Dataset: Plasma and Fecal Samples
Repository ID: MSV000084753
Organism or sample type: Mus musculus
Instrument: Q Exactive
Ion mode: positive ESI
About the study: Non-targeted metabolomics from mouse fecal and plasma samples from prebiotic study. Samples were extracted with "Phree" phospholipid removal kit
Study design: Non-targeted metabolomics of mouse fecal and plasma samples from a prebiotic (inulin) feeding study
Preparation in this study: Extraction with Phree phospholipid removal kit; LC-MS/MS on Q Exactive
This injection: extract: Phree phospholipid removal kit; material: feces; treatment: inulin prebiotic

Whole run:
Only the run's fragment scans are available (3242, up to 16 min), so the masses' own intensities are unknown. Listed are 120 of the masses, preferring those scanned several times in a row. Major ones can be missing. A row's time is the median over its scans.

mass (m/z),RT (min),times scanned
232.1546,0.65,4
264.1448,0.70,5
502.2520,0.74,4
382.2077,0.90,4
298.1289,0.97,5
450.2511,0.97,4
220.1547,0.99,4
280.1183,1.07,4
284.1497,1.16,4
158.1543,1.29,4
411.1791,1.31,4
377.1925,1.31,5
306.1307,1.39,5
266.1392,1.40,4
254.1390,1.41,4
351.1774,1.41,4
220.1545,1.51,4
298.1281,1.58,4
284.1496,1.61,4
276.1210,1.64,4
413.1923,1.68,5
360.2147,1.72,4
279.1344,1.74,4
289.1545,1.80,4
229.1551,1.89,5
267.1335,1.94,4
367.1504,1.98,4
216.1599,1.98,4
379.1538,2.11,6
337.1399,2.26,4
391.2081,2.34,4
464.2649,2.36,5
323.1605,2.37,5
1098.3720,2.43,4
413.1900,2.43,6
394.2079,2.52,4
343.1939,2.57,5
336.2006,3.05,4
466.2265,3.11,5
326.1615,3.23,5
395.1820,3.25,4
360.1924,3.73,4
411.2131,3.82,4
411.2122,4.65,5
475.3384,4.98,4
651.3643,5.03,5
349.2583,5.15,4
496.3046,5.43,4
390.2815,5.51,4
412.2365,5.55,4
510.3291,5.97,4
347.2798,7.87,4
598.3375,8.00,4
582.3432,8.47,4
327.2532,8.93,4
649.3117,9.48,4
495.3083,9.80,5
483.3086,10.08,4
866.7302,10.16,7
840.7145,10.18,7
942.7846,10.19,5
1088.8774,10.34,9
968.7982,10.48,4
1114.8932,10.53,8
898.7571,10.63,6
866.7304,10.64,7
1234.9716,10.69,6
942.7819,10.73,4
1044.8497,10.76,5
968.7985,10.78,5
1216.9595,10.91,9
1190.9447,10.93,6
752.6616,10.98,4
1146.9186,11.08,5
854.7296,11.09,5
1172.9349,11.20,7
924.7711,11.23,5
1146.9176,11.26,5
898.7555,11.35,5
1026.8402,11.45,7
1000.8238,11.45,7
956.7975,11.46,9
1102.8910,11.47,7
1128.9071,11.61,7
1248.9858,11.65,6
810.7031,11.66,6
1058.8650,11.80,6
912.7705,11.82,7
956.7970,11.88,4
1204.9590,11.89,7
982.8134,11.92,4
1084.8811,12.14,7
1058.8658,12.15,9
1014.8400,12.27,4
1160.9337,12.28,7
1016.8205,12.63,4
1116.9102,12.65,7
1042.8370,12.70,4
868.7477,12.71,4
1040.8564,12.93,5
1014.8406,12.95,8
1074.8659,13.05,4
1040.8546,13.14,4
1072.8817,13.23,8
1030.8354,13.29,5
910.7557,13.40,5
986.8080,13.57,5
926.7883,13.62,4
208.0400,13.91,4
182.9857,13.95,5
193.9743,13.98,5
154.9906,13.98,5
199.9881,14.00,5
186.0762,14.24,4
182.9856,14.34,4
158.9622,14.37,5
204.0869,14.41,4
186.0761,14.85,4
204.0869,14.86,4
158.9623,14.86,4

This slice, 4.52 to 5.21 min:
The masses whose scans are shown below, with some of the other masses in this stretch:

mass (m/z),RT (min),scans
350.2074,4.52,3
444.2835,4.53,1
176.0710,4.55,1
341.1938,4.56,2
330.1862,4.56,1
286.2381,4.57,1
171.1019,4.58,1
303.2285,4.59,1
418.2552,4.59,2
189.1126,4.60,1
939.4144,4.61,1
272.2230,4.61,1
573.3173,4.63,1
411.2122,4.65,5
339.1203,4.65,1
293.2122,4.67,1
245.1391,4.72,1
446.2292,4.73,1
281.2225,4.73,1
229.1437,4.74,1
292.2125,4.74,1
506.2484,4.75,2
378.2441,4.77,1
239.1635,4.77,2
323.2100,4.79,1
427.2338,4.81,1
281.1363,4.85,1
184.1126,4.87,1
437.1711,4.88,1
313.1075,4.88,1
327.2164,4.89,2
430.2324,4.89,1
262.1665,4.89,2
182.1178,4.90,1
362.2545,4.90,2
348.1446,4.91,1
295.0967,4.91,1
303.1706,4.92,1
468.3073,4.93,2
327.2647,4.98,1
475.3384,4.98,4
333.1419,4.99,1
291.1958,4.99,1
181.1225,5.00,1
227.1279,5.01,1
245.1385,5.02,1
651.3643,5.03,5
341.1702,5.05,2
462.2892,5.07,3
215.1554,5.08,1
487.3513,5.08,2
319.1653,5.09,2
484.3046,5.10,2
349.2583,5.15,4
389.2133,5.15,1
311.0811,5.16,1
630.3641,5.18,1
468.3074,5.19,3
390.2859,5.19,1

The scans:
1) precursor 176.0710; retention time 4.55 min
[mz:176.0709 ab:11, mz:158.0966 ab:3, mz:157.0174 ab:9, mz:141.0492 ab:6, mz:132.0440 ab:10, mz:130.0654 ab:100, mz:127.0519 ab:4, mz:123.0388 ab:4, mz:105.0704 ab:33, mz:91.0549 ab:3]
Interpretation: Ion C10H10NO2+, likely [M+H]+ of C10H9NO2; structure open. (p = 0.90).
Peaks:
- 105.0704 C8H9+ loss of C2HNO2
- 130.0654 C9H8N+ loss of CH2O2
- 132.0440 C8H6NO+ loss of C2H4O
- 176.0709 C10H10NO2+ precursor

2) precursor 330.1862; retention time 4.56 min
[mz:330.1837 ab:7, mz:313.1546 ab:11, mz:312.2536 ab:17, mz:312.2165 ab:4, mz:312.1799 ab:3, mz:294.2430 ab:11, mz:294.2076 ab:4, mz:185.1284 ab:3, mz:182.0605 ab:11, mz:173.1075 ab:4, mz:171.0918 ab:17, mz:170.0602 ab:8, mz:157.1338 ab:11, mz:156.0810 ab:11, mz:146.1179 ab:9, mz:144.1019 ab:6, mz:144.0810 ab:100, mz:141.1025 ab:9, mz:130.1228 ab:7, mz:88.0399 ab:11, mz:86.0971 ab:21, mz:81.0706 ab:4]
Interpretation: Low-mass fragments fit 157.1338 C8H17N2O+, 156.0810 C11H10N+, 146.1179 C7H16NO2+, 144.0810 C10H10N+, 141.1025 C7H13N2O+, 130.1228 C7H16NO+, 88.0399 C3H6NO2+, 86.0971 C5H12N+. Often a marker: 86.0971 (leucine or isoleucine immonium); isomers are possible.

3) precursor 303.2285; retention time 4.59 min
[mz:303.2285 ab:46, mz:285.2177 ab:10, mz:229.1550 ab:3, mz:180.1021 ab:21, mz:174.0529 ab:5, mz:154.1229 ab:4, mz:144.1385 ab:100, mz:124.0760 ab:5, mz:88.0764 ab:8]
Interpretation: Ion C15H31N2O4+, likely [M+H]+ of C15H30N2O4; structure open. (p = 0.99). Class: Carboxylic acids and derivatives.
Peaks:
- 88.0764 C4H10NO+
- 124.0760 C7H10NO+
- 144.1385 C8H18NO+
- 154.1229 C9H16NO+
- 285.2177 C15H29N2O3+ loss of H2O
- 303.2285 C15H31N2O4+ precursor

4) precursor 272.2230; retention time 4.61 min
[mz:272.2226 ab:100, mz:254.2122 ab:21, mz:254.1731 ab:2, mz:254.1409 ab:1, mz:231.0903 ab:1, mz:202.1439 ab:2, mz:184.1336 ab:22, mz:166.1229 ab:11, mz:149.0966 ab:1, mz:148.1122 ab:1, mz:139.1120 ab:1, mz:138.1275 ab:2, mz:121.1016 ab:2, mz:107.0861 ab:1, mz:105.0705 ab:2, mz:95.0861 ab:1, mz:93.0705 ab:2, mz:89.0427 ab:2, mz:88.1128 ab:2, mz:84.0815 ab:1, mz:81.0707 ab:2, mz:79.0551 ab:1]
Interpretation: Ion C15H30NO3+, likely [M+H]+ of C15H29NO3; structure open. (p = 0.91).
Ranked candidates for C15H29NO3 [M+H]+:
- 11% CCC(C)CNC(=O)CCCCCCCCC(=O)O (in silico)
- 4% CCCCCNC(=O)CCCCCCCCC(=O)O (in silico)
- 85% something else
Peaks:
- 79.0551 C6H7+
- 81.0707 C6H9+
- 84.0815 C5H10N+
- 88.1128 C5H14N+
- 93.0705 C7H9+
- 95.0861 C7H11+
- 105.0705 C8H9+
- 107.0861 C8H11+
- 121.1016 C9H13+
- 138.1275 C9H16N+
- 139.1120 C9H15O+
- 148.1122 C10H14N+
- 149.0966 C10H13O+
- 184.1336 C10H18NO2+ loss of C5H12O
- 202.1439 C10H20NO3+ loss of C5H10
- 254.2122 C15H28NO2+ loss of H2O
- 272.2226 C15H30NO3+ precursor

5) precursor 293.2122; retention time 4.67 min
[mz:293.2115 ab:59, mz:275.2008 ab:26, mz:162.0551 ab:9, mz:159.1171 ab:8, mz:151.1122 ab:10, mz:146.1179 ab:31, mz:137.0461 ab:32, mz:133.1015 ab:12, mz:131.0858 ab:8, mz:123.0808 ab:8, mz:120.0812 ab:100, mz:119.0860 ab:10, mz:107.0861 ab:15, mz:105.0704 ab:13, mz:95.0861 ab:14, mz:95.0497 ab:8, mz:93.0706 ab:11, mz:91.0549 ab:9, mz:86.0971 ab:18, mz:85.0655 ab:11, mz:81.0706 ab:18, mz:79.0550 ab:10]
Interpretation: Low-mass fragments fit 159.1171 C12H15+, 151.1122 C10H15O+, 133.1015 C10H13+, 131.0858 C10H11+, 123.0808 C8H11O+, 119.0860 C9H11+, 107.0861 C8H11+, 105.0704 C8H9+, 95.0861 C7H11+, 95.0497 C6H7O+, 93.0706 C7H9+, 91.0549 C7H7+, 86.0971 C5H12N+, 85.0655 C5H9O+, 81.0706 C6H9+, 79.0550 C6H7+. Often a marker: 86.0971 (leucine or isoleucine immonium); isomers are possible.

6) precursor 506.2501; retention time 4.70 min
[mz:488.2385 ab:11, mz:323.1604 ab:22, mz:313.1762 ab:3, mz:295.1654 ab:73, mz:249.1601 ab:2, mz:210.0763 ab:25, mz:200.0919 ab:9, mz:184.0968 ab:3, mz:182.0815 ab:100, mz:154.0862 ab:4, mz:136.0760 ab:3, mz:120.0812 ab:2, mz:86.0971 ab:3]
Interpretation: Ion C25H36N3O8+, likely [M+H]+ of C25H35N3O8; structure open. (p = 0.77). Class: Carboxylic acids and derivatives.
Peaks:
- 154.0862 C8H12NO2+
- 182.0815 C9H12NO3+
- 200.0919 C9H14NO4+
- 210.0763 C10H12NO4+
- 295.1654 C15H23N2O4+
- 323.1604 C16H23N2O5+
- 488.2385 C25H34N3O7+ loss of H2O

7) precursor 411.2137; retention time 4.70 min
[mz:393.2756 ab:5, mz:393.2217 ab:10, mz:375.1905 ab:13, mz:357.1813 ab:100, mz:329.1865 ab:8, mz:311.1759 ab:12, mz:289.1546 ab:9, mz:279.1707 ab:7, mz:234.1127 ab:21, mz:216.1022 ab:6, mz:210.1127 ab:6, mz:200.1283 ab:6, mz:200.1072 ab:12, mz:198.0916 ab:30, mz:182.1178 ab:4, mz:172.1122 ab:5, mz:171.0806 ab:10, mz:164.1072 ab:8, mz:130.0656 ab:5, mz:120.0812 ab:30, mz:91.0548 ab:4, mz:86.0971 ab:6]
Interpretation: Ion C20H31N2O7+, likely [M+H]+ of C20H30N2O7; structure open. A better scan would help confirm this. (p = 0.72).
Peaks:
- 86.0971 C5H12N+
- 91.0548 C7H7+
- 120.0812 C8H10N+
- 130.0656 C9H8N+
- 164.1072 C10H14NO+
- 171.0806 C12H11O+
- 172.1122 C12H14N+
- 182.1178 C10H16NO2+
- 198.0916 C13H12NO+
- 200.1072 C13H14NO+
- 200.1283 C10H18NO3+
- 210.1127 C11H16NO3+
- 216.1022 C13H14NO2+
- 234.1127 C13H16NO3+
- 279.1707 C15H23N2O3+
- 289.1546 C16H21N2O3+
- 311.1759 C19H23N2O2+
- 329.1865 C19H25N2O3+
- 357.1813 C20H25N2O4+ loss of 3 H2O

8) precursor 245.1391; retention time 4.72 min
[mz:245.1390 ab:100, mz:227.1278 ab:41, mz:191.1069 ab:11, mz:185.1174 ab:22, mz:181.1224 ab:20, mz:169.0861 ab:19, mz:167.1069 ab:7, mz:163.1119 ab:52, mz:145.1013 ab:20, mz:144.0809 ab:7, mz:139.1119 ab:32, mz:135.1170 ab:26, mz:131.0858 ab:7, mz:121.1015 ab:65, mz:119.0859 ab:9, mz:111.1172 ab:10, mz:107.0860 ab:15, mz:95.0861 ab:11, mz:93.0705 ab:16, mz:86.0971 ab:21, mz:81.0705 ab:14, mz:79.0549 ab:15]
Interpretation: Neutral losses: H2O to 227.1278, 3 H2O to 191.1069, C2H4O2 to 185.1174, CH2O2 + H2O to 181.1224. Low-mass fragments fit 144.0809 C10H10N+, 139.1119 C9H15O+, 135.1170 C10H15+, 121.1015 C9H13+, 111.1172 C8H15+, 107.0860 C8H11+, 95.0861 C7H11+, 93.0705 C7H9+, 86.0971 C5H12N+, 81.0705 C6H9+, 79.0549 C6H7+. Often a marker: 86.0971 (leucine or isoleucine immonium); isomers are possible.

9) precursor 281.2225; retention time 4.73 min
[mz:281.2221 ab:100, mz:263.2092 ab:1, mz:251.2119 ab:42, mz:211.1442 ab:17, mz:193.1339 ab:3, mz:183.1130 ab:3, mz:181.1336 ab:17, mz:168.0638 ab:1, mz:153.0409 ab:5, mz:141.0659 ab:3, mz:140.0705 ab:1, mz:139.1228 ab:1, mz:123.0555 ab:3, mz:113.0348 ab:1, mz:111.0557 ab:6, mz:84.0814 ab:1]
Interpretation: The ion is C16H29N2O2+. (p = 0.93).
Peaks:
- 111.0557 C5H7N2O+
- 123.0555 C6H7N2O+
- 141.0659 C6H9N2O2+
- 181.1336 C10H17N2O+
- 183.1130 C9H15N2O2+ loss of C7H14
- 193.1339 C11H17N2O+ loss of C5H12O
- 211.1442 C11H19N2O2+ loss of C5H10
- 251.2119 C15H27N2O+ loss of CH2O
- 281.2221 C16H29N2O2+ precursor

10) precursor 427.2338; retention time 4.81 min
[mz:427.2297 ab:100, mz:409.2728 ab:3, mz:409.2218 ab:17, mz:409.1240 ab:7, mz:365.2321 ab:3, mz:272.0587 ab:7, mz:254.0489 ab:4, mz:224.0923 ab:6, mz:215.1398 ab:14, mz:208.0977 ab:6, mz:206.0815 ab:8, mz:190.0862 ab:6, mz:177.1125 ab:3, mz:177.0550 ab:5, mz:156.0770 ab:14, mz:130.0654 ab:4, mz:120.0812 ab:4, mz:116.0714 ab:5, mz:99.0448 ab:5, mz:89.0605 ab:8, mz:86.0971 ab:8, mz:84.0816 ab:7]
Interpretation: Low-mass fragments fit 156.0770 C6H10N3O2+, 130.0654 C9H8N+, 120.0812 C8H10N+, 116.0714 C5H10NO2+, 99.0448 C5H7O2+, 89.0605 C4H9O2+, 86.0971 C5H12N+, 84.0816 C5H10N+. Often a marker: 130.0654 (indole methylene), 120.0812 (phenylalanine immonium), 89.0605 (polyethylene glycol unit); isomers are possible.

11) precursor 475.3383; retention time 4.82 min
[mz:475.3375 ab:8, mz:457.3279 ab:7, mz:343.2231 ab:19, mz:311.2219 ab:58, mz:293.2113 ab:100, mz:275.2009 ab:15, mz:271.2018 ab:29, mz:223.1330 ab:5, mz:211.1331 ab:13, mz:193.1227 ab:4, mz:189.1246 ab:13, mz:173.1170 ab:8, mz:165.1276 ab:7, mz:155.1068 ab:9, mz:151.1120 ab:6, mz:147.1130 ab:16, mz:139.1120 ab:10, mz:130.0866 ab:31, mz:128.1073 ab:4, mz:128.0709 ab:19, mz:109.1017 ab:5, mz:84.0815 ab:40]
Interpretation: Ion formula probably C24H47N2O7+. (p = 0.59).
Peaks:
- 84.0815 C5H10N+
- 109.1017 C8H13+
- 128.0709 C6H10NO2+
- 128.1073 C7H14NO+
- 130.0866 C6H12NO2+
- 139.1120 C9H15O+
- 147.1130 C6H15N2O2+
- 151.1120 C10H15O+
- 155.1068 C9H15O2+
- 165.1276 C11H17O+
- 173.1170 C9H17O3+
- 189.1246 C8H17N2O3+
- 193.1227 C12H17O2+
- 211.1331 C12H19O3+
- 223.1330 C13H19O3+
- 271.2018 C14H27N2O3+
- 311.2219 C18H31O4+
- 343.2231 C17H31N2O5+
- 457.3279 C24H45N2O6+ loss of H2O
- 475.3375 C24H47N2O7+ precursor

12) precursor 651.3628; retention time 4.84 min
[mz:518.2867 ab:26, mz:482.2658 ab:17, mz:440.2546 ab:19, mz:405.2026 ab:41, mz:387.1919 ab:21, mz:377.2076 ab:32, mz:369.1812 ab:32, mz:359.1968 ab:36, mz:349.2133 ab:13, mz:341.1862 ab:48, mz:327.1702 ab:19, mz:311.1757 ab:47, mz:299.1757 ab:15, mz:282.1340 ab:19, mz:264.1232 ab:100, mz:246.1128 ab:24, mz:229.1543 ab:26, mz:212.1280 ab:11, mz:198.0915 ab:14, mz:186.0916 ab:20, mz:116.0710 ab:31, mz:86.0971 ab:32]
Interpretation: Ion C32H51N4O10+, likely [M+H]+ of C32H50N4O10; structure open. (p = 0.88).
Peaks:
- 86.0971 C5H12N+
- 116.0710 C5H10NO2+
- 186.0916 C12H12NO+
- 198.0915 C13H12NO+
- 212.1280 C11H18NO3+
- 229.1543 C11H21N2O3+
- 246.1128 C14H16NO3+
- 264.1232 C14H18NO4+
- 282.1340 C14H20NO5+
- 299.1757 C18H23N2O2+
- 311.1757 C19H23N2O2+
- 327.1702 C19H23N2O3+
- 341.1862 C20H25N2O3+
- 349.2133 C19H29N2O4+
- 359.1968 C20H27N2O4+
- 369.1812 C21H25N2O4+
- 377.2076 C20H29N2O5+
- 387.1919 C21H27N2O5+
- 405.2026 C21H29N2O6+
- 440.2546 C25H34N3O4+
- 482.2658 C29H38O6+•
- 518.2867 C27H40N3O7+

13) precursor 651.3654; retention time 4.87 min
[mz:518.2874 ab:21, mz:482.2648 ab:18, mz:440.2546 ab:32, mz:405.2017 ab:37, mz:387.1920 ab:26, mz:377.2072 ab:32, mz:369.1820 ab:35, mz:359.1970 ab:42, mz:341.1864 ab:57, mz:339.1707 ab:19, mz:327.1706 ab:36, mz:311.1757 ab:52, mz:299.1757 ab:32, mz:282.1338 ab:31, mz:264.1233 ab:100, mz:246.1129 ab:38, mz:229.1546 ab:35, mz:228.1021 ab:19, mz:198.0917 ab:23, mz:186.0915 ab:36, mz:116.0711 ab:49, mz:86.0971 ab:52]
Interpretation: Low-mass fragments fit 116.0711 C5H10NO2+, 86.0971 C5H12N+. Often a marker: 86.0971 (leucine or isoleucine immonium); isomers are possible. Ranked ion formulas (unconfirmed): C37H51N2O8+ 0.14.

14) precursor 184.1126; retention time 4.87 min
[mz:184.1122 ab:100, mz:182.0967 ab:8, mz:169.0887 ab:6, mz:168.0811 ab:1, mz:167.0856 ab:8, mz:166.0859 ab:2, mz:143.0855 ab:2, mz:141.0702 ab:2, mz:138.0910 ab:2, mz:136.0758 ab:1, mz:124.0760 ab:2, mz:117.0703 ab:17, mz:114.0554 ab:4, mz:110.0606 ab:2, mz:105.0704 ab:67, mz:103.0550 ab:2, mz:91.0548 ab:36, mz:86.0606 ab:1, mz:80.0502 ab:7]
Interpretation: The ion is C13H14N+. (p = 0.99).
Peaks:
- 80.0502 C5H6N+
- 91.0548 C7H7+ loss of C6H7N
- 105.0704 C8H9+ loss of C5H5N
- 117.0703 C9H9+ loss of C4H5N
- 167.0856 C13H11+ loss of NH3
- 184.1122 C13H14N+ precursor

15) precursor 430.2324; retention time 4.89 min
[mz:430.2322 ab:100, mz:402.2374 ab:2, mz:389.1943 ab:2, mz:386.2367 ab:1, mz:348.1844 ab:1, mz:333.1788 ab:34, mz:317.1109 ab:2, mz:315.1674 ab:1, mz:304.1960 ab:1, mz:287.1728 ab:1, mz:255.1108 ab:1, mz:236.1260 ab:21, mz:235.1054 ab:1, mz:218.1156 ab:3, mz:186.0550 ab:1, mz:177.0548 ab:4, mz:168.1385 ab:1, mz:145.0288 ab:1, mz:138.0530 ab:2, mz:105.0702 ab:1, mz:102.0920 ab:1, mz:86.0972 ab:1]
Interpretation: Ion C21H33N3NaO5+, likely [M+Na]+ of C21H33N3O5; structure open. (p = 0.93).
Peaks:
- 138.0530 C5H9NNaO2+
- 177.0548 C10H9O3+
- 218.1156 C11H17NNaO2+
- 236.1260 C11H19NNaO3+
- 317.1109 C14H18N2NaO5+
- 333.1788 C16H26N2NaO4+ loss of C5H7NO
- 402.2374 C20H33N3NaO4+ loss of CO
- 430.2322 C21H33N3NaO5+ precursor

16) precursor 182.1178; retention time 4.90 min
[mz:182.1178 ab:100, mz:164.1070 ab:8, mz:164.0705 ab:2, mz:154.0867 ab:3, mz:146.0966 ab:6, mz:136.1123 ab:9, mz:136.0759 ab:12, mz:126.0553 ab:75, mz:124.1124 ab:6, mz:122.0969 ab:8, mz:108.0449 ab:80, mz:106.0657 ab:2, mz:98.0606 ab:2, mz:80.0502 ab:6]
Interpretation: Ion C10H16NO2+, likely [M+H]+ of C10H15NO2; structure open. (p = 0.96).
Peaks:
- 80.0502 C5H6N+
- 108.0449 C6H6NO+ loss of C4H10O
- 122.0969 C8H12N+ loss of C2H4O2
- 124.1124 C8H14N+ loss of C2H2O2
- 126.0553 C6H8NO2+ loss of C4H8
- 136.0759 C8H10NO+ loss of C2H6O
- 136.1123 C9H14N+ loss of CH2O2
- 146.0966 C10H12N+ loss of 2 H2O
- 164.1070 C10H14NO+ loss of H2O
- 182.1178 C10H16NO2+ precursor

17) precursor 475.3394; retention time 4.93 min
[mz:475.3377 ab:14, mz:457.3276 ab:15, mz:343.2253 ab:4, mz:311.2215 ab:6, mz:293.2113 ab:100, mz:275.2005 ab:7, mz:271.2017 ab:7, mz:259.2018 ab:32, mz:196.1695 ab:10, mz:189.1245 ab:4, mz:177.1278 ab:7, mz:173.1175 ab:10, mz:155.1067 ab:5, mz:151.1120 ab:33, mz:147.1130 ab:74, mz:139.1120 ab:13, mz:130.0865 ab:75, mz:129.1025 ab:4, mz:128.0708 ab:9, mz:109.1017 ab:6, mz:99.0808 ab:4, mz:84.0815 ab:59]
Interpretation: Ion formula probably C24H47N2O7+. (p = 0.59).
Peaks:
- 84.0815 C5H10N+
- 99.0808 C6H11O+
- 109.1017 C8H13+
- 128.0708 C6H10NO2+
- 130.0865 C6H12NO2+
- 139.1120 C9H15O+
- 147.1130 C6H15N2O2+
- 151.1120 C10H15O+
- 155.1067 C9H15O2+
- 173.1175 C9H17O3+
- 177.1278 C12H17O+
- 196.1695 C12H22NO+
- 259.2018 C13H27N2O3+
- 271.2017 C14H27N2O3+
- 311.2215 C18H31O4+
- 457.3276 C24H45N2O6+ loss of H2O
- 475.3377 C24H47N2O7+ precursor

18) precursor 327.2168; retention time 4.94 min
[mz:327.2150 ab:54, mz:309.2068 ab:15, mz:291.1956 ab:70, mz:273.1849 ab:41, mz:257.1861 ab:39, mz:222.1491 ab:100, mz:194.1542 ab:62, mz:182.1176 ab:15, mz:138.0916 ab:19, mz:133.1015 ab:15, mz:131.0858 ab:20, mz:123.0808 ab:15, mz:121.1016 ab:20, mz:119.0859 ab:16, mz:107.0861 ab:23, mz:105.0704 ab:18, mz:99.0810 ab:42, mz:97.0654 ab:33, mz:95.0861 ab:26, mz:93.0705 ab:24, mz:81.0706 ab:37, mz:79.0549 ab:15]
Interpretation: Ion C18H31O5+, likely [M+H]+ of C18H30O5; structure open. (p = 0.73).
Peaks:
- 79.0549 C6H7+
- 81.0706 C6H9+
- 93.0705 C7H9+
- 95.0861 C7H11+
- 97.0654 C6H9O+
- 99.0810 C6H11O+
- 105.0704 C8H9+
- 107.0861 C8H11+
- 119.0859 C9H11+
- 121.1016 C9H13+
- 123.0808 C8H11O+
- 131.0858 C10H11+
- 133.1015 C10H13+
- 273.1849 C18H25O2+ loss of 3 H2O
- 291.1956 C18H27O3+ loss of 2 H2O
- 309.2068 C18H29O4+ loss of H2O
- 327.2150 C18H31O5+ precursor

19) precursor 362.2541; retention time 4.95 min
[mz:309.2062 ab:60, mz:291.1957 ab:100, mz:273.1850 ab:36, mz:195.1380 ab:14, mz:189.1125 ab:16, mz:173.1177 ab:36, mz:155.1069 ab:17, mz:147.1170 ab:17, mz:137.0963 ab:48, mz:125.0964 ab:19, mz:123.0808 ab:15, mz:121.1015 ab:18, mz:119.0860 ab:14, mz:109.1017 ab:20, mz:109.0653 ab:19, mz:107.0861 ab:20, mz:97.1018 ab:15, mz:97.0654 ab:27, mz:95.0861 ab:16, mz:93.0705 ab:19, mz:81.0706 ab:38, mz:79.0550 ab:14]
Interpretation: Ion C18H36NO6+, likely [M+NH4]+ of C18H32O6; structure open. (p = 0.97).
Ranked candidates for C18H32O6 [M+NH4]+:
- 13% delta14-10-PhytoF, CCC(O)C=CC1OC(C(O)CCCCCCCC(=O)O)CC1O
- 9% delta14-9-PhytoF, CCC(O)C=CC(O)C1CC(O)C(CCCCCCCC(=O)O)O1
- 4% delta10-13-PhytoF, CCC1OC(C(O)C=CC(O)CCCCCCCC(=O)O)CC1O
- 4% FA 18:2+4O, CCC(O)C1CC(O)C(C=CC(O)CCCCCCCC(=O)O)O1
- 70% something else
Peaks:
- 79.0550 C6H7+
- 81.0706 C6H9+
- 93.0705 C7H9+
- 95.0861 C7H11+
- 97.0654 C6H9O+
- 97.1018 C7H13+
- 107.0861 C8H11+
- 109.0653 C7H9O+
- 109.1017 C8H13+
- 119.0860 C9H11+
- 121.1015 C9H13+
- 123.0808 C8H11O+
- 125.0964 C8H13O+
- 137.0963 C9H13O+
- 147.1170 C11H15+
- 155.1069 C9H15O2+
- 173.1177 C9H17O3+
- 189.1125 C9H17O4+
- 195.1380 C12H19O2+
- 273.1850 C18H25O2+
- 291.1957 C18H27O3+
- 309.2062 C18H29O4+ loss of 2 H2O + NH3

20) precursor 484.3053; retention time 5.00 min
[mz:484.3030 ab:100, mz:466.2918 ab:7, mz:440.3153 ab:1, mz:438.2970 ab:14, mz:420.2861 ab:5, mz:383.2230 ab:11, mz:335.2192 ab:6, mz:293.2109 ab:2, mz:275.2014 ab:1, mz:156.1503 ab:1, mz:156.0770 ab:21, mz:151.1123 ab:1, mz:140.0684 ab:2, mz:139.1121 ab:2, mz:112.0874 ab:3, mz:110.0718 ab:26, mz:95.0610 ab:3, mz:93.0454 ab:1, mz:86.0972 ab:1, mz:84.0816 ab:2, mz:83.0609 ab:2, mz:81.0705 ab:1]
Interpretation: Low-mass fragments fit 156.0770 C6H10N3O2+, 139.1121 C9H15O+, 112.0874 C5H10N3+, 110.0718 C5H8N3+, 95.0610 C5H7N2+, 84.0816 C5H10N+, 83.0609 C4H7N2+, 81.0705 C6H9+. Often a marker: 110.0718 (histidine immonium); isomers are possible.

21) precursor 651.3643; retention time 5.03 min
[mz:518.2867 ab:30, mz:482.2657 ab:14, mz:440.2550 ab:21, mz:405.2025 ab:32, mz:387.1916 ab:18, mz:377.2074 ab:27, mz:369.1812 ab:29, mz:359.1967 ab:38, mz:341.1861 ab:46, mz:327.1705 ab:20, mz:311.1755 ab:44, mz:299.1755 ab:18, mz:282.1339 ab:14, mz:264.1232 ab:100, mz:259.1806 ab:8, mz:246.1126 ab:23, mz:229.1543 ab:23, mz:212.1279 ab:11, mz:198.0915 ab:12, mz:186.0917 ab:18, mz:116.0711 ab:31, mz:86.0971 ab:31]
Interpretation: Ion C32H51N4O10+, likely [M+H]+ of C32H50N4O10; structure open. (p = 0.88).
Peaks:
- 86.0971 C5H12N+
- 116.0711 C5H10NO2+
- 186.0917 C12H12NO+
- 198.0915 C13H12NO+
- 212.1279 C11H18NO3+
- 229.1543 C11H21N2O3+
- 246.1126 C14H16NO3+
- 259.1806 C16H23N2O+
- 264.1232 C14H18NO4+
- 282.1339 C14H20NO5+
- 299.1755 C18H23N2O2+
- 311.1755 C19H23N2O2+
- 327.1705 C19H23N2O3+
- 341.1861 C20H25N2O3+
- 359.1967 C20H27N2O4+
- 369.1812 C21H25N2O4+
- 377.2074 C20H29N2O5+
- 387.1916 C21H27N2O5+
- 405.2025 C21H29N2O6+
- 440.2550 C25H34N3O4+
- 482.2657 C29H38O6+•
- 518.2867 C27H40N3O7+

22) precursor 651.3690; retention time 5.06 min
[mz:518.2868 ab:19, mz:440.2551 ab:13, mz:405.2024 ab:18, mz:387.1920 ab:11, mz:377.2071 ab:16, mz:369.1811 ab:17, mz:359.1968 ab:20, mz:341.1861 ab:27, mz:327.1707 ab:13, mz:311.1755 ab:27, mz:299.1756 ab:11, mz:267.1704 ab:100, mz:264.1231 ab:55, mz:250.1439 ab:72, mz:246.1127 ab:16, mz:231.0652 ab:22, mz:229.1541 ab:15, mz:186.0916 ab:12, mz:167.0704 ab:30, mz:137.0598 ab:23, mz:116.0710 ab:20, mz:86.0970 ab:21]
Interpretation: Low-mass fragments fit 116.0710 C5H10NO2+, 86.0970 C5H12N+. Often a marker: 86.0970 (leucine or isoleucine immonium); isomers are possible.

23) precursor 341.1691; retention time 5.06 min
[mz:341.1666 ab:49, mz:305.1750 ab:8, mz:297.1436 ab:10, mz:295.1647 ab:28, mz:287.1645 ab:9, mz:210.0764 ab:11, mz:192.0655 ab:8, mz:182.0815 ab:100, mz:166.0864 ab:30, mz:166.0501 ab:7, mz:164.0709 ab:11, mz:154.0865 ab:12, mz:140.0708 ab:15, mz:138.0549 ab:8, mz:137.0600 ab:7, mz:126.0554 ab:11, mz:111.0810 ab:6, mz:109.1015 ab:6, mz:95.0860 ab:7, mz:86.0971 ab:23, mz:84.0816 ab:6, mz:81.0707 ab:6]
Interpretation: The ion is C16H25N2O6+. (p = 0.99). Class: Carboxylic acids and derivatives.
Peaks:
- 81.0707 C6H9+
- 84.0816 C5H10N+
- 86.0971 C5H12N+
- 95.0860 C7H11+
- 109.1015 C8H13+
- 111.0810 C7H11O+
- 126.0554 C6H8NO2+
- 137.0600 C8H9O2+
- 138.0549 C7H8NO2+
- 140.0708 C7H10NO2+
- 154.0865 C8H12NO2+
- 164.0709 C9H10NO2+
- 166.0501 C8H8NO3+
- 166.0864 C9H12NO2+
- 182.0815 C9H12NO3+
- 192.0655 C10H10NO3+
- 210.0764 C10H12NO4+
- 295.1647 C15H23N2O4+ loss of CH2O2

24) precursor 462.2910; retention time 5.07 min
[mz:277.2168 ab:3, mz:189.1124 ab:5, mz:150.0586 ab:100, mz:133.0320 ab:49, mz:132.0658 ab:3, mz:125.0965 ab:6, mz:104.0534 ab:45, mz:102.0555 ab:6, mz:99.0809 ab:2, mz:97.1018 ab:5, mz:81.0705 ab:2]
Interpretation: Ion formula probably C23H44NO6S+. (p = 0.72).
Peaks:
- 97.1018 C7H13+
- 102.0555 C4H8NO2+
- 104.0534 C4H10NS+
- 125.0965 C8H13O+
- 133.0320 C5H9O2S+
- 150.0586 C5H12NO2S+
- 189.1124 C9H17O4+

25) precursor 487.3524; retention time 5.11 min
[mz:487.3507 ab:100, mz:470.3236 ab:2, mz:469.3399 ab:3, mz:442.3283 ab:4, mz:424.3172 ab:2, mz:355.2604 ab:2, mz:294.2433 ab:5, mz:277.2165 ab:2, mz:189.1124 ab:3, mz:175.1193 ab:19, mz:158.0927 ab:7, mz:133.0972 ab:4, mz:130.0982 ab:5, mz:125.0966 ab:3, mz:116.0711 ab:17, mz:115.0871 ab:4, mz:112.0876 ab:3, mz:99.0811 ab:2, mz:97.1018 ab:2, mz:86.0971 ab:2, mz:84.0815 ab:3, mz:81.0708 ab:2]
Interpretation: Low-mass fragments fit 158.0927 C6H12N3O2+, 133.0972 C5H13N2O2+, 125.0966 C8H13O+, 116.0711 C5H10NO2+, 115.0871 C5H11N2O+, 99.0811 C6H11O+, 97.1018 C7H13+, 86.0971 C5H12N+, 84.0815 C5H10N+. Often a marker: 84.0815 (lysine or pipecolate immonium); isomers are possible.

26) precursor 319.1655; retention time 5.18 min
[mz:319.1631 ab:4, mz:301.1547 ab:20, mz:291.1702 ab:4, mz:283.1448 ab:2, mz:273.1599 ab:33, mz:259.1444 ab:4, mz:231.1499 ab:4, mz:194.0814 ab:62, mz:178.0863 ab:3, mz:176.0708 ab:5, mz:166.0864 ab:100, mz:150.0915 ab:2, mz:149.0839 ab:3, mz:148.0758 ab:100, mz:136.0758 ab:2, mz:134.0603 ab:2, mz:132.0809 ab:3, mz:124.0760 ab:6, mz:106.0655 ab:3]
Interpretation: Ion C17H23N2O4+, likely [M+H]+ of C17H22N2O4; structure open. (p = 0.95).
Peaks:
- 124.0760 C7H10NO+
- 148.0758 C9H10NO+
- 166.0864 C9H12NO2+
- 176.0708 C10H10NO2+
- 194.0814 C10H12NO3+
- 273.1599 C16H21N2O2+ loss of CH2O2
- 291.1702 C16H23N2O3+ loss of CO
- 301.1547 C17H21N2O3+ loss of H2O
- 319.1631 C17H23N2O4+ precursor

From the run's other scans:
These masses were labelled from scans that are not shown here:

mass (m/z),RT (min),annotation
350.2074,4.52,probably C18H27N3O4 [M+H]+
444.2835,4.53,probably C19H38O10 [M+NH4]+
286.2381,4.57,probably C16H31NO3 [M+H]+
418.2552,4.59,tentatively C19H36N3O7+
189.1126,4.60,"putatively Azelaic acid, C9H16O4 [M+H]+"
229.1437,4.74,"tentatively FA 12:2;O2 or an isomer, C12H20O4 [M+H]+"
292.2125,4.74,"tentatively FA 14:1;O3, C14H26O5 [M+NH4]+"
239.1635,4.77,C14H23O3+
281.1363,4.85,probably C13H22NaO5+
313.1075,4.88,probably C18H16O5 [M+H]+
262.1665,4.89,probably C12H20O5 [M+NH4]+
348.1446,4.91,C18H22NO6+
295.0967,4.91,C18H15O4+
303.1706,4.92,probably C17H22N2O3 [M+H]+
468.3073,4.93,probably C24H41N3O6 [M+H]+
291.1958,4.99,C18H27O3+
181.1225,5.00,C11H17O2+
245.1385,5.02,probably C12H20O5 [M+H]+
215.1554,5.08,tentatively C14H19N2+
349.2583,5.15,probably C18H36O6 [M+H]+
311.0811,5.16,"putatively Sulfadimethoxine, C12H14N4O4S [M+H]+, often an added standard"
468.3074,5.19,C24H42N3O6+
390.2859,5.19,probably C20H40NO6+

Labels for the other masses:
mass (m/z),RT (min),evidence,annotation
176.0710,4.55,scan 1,probably C10H9NO2 [M+H]+
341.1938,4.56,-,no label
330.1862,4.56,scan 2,no label
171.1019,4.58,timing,probably [M+H-H2O]+ of the molecule that gives 189.1126 (putatively Azelaic acid)
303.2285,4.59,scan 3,probably C15H30N2O4 [M+H]+
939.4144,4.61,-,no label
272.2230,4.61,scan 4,probably C15H29NO3 [M+H]+
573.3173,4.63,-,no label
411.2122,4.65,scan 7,probably C20H30N2O7 [M+H]+
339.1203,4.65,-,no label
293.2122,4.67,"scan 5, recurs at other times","no label (perhaps background, or a peak's tail)"
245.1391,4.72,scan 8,no label
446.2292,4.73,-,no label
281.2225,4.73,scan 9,C16H29N2O2+
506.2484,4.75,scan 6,probably C25H35N3O8 [M+H]+
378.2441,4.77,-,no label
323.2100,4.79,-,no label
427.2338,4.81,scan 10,no label
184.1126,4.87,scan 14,C13H14N+
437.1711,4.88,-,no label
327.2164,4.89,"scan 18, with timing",probably [M+H-H2O]+ of the molecule that gives 362.2545 (C18H32O6)
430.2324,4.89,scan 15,probably C21H33N3O5 [M+Na]+
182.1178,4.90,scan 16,probably C10H15NO2 [M+H]+
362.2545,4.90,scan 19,probably C18H32O6 [M+NH4]+
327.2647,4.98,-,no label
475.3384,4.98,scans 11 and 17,tentatively C24H47N2O7+
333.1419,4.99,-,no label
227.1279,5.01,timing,probably [M+H-H2O]+ of the molecule that gives 245.1385 (C12H20O5)
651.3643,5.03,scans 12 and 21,probably C32H50N4O10 [M+H]+
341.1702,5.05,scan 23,C16H25N2O6+
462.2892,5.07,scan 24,tentatively C23H44NO6S+
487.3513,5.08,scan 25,no label
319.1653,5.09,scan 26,probably C17H22N2O4 [M+H]+
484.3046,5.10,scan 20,no label
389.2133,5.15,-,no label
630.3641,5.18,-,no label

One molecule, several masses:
- At 4.60 min, 2 masses probably come from one molecule, putatively Azelaic acid (C9H16O4): 189.1126 [M+H]+ and 171.1019 [M+H-H2O]+.
- At 4.90 min, 2 masses probably come from one molecule, C18H32O6: 362.2545 [M+NH4]+ and 327.2164 [M+H-H2O]+.
- At 5.02 min, 2 masses probably come from one molecule, C12H20O5: 245.1385 [M+H]+ and 227.1279 [M+H-H2O]+.